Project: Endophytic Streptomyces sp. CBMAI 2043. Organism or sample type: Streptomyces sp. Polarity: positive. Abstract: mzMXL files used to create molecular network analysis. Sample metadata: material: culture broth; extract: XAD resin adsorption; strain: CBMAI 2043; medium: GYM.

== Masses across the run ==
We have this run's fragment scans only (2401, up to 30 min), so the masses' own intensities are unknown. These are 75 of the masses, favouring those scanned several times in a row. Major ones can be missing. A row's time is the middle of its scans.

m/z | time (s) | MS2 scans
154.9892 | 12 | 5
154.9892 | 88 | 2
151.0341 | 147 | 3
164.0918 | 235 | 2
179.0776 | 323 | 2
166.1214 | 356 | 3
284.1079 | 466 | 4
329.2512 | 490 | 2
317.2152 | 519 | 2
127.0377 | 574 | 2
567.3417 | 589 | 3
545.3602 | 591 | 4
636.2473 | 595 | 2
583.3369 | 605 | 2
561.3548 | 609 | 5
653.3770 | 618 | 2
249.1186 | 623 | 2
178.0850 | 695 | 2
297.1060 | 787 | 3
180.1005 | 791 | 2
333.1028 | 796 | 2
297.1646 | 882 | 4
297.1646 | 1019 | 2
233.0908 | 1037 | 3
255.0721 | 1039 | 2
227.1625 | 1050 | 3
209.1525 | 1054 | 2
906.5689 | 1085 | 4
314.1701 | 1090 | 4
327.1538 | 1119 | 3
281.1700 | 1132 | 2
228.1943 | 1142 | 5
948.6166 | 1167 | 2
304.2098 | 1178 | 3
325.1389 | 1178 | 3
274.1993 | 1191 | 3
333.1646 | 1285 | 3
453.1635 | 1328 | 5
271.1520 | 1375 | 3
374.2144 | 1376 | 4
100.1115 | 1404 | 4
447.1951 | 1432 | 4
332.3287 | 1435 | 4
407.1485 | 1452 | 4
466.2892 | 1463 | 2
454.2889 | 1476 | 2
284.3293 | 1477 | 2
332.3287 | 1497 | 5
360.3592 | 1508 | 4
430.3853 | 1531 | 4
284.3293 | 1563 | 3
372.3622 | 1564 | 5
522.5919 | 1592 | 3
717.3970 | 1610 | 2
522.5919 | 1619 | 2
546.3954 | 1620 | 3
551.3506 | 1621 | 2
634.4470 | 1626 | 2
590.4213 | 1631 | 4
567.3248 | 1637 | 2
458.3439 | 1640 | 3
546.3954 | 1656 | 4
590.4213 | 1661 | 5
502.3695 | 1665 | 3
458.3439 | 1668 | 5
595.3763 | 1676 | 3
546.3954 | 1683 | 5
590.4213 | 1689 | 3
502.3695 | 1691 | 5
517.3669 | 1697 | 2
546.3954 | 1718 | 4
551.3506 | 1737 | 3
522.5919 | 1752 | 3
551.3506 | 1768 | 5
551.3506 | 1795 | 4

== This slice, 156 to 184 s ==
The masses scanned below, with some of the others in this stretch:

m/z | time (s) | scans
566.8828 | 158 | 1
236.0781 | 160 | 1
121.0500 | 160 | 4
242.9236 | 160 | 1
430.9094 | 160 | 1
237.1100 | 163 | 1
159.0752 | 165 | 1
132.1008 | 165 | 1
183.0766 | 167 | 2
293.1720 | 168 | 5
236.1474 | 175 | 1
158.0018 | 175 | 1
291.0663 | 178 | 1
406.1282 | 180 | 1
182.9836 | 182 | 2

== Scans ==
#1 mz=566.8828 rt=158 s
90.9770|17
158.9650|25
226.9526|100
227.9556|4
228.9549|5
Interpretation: Likely inorganic or metal-containing ion.

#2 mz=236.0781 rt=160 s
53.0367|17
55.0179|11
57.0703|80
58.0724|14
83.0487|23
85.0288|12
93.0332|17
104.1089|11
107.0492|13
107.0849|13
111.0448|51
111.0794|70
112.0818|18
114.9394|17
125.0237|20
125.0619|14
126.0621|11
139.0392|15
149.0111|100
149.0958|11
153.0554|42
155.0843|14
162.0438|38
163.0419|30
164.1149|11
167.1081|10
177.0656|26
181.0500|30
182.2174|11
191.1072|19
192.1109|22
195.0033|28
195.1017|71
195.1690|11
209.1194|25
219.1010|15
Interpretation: Low-mass fragments fit 107.0492 C7H7O+, 85.0288 C4H5O2+, 57.0703 C4H9+, 55.0179 C3H3O+.

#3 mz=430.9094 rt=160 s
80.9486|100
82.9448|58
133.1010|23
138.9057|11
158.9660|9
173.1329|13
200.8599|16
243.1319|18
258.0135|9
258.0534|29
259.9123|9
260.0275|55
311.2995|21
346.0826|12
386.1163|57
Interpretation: Low-mass fragments fit 173.1329 C13H17+, 133.1010 C10H13+.

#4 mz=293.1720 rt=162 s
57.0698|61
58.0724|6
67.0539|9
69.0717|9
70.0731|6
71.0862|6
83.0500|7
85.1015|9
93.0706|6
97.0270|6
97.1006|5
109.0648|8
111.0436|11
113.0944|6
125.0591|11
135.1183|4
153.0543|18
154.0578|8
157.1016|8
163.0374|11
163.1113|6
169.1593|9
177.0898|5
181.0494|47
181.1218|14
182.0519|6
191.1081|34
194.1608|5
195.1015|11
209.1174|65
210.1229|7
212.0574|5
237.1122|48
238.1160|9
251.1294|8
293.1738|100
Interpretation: Neutral losses: C4H8 to 237.1122. Ion formula probably C17H25O4+. A better scan would help confirm this.

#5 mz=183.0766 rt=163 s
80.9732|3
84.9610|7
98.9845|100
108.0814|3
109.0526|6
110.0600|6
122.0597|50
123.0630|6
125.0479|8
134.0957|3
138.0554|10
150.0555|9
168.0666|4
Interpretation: Ion C6H16O4P+, likely [M+H]+ of C6H15O4P; structure open.
Chance of each structure for C6H15O4P [M+H]+: Triethyl phosphate, CCOP(=O)(OCC)OCC (0.43) | Diisopropylphosphate, CC(C)OP(=O)(O)OC(C)C (0.05) | other (0.52)

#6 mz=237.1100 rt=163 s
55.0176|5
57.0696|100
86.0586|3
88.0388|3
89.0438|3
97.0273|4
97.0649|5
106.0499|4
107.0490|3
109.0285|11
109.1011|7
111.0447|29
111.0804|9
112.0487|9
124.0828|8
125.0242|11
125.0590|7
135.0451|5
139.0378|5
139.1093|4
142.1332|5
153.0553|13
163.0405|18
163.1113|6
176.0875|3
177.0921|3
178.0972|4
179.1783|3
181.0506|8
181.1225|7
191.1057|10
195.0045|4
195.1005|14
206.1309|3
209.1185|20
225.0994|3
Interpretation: Assigned product ions: 209.1185 C12H17O3+, 153.0553 C8H9O3+, 111.0447 C6H7O2+, 57.0696 C4H9+. Ion formula C13H17O4+; adduct and structure open.

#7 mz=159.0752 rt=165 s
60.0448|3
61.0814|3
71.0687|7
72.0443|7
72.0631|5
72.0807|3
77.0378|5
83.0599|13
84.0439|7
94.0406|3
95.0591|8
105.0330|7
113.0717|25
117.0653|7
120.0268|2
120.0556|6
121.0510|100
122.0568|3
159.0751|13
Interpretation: Neutral losses: CH2O2 to 113.0717. Fragments: 113.0717 C5H9N2O+, 83.0599 C4H7N2+, 72.0443 C3H6NO+. Ion C6H11N2O3+, likely [M+H]+ of C6H10N2O3; structure open. Much of the strong signal is not assigned to this ion.

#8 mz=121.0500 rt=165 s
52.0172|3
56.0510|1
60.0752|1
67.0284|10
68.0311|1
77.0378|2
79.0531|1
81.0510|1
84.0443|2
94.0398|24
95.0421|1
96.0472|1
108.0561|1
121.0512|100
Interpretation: Neutral losses: HCN to 94.0398. Tentatively Purine, c1ncc2nc[nH]c2n1 (C5H4N4, [M+H]+). A better scan would help confirm this.
Chance of each structure for C5H4N4 [M+H]+: Purine, c1ncc2nc[nH]c2n1 (0.66) | 2,4,7,8-tetrazabicyclo[4.2.1]nona-1(8),2,4,6(9)-tetraene, C1=NC=Nc2cc1[nH]n2 (0.03) | other (0.31)

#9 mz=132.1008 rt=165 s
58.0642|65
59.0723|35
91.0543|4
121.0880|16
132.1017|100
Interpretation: Ion C6H14NO2+, likely [M+H]+ of C6H13NO2; structure open.
Chance of each structure for C6H13NO2 [M+H]+: Alanine betaine, CC(C(=O)[O-])[N+](C)(C)C (0.29) | other (0.71)

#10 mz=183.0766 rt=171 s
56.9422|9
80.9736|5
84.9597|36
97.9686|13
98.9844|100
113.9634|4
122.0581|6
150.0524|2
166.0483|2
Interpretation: Ion C6H16O4P+, likely [M+H]+ of C6H15O4P; structure open. A better scan would help confirm this.
Chance of each structure for C6H15O4P [M+H]+: Triethyl phosphate, CCOP(=O)(OCC)OCC (0.39) | Diisopropylphosphate, CC(C)OP(=O)(O)OC(C)C (0.05) | other (0.56)

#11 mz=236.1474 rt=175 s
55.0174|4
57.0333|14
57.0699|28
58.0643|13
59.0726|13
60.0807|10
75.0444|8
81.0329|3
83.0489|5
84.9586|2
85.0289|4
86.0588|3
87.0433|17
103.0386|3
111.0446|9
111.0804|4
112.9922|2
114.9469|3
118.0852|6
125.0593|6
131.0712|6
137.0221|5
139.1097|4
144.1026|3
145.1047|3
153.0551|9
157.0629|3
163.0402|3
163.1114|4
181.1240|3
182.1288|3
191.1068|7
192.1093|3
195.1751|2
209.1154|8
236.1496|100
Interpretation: Ion formula probably C10H22NO5+.

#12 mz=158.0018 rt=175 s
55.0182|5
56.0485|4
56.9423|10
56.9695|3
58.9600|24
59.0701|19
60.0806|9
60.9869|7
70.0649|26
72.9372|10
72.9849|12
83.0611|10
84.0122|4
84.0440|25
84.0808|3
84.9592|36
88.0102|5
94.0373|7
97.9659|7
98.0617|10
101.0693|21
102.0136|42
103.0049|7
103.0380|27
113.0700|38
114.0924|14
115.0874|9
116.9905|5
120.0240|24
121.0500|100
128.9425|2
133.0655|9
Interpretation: No annotation.

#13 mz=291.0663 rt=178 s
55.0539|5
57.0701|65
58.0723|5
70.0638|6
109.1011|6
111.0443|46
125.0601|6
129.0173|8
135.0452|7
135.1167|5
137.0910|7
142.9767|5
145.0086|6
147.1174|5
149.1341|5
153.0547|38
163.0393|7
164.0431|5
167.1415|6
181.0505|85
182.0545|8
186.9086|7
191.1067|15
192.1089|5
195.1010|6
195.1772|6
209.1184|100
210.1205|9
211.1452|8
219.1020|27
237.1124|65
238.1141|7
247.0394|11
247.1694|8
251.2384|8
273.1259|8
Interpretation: Ion formula probably C9H16NaO9+. Another ion of the same compound would help confirm this. Much of the strong signal is not assigned to this ion.

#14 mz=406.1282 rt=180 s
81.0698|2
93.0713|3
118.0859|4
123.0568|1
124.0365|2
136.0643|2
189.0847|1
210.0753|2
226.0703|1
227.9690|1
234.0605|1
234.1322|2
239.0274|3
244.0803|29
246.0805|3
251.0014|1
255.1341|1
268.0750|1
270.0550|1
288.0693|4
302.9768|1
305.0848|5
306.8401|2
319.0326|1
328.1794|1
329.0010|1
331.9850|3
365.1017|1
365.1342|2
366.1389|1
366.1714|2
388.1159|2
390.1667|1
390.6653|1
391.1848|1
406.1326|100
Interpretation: Neutral losses: C6H10O5 to 244.0803. Assigned ions: 305.0848 C10H18NaO9+, 288.0693 C9H15NNaO8+, 244.0803 C8H15NNaO6+, 210.0753 C10H12NO4+, 118.0859 C5H12NO2+, 81.0698 C6H9+. Ion C14H25NNaO11+, likely [M+Na]+ of C14H25NO11; structure open.

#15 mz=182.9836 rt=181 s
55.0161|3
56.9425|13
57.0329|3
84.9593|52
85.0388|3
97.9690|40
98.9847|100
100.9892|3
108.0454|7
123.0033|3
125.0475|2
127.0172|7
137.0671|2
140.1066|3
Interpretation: Likely inorganic or metal-containing ion.

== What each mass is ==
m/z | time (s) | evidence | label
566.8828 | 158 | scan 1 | probably an inorganic or metal-containing ion
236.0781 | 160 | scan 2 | unassigned
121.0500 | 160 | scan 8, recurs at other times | tentatively Purine, C5H4N4 [M+H]+ (perhaps background, or a peak's tail)
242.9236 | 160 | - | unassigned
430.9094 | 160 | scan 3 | unassigned
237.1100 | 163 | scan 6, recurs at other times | C13H17O4+ (perhaps background, or a peak's tail)
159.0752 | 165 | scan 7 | probably C6H10N2O3 [M+H]+ (the spectrum may be mixed)
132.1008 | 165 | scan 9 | probably C6H13NO2 [M+H]+
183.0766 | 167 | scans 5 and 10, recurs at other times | probably C6H15O4P [M+H]+ (perhaps background, or a peak's tail)
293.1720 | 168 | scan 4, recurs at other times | tentatively C17H25O4+ (perhaps background, or a peak's tail)
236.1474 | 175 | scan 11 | tentatively C10H22NO5+
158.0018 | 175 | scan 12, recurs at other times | unassigned (perhaps background, or a peak's tail)
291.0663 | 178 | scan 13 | tentatively C9H16NaO9+ (the spectrum may be mixed)
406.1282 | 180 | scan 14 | probably C14H25NO11 [M+Na]+
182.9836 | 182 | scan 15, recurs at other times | probably an inorganic or metal-containing ion (perhaps background, or a peak's tail)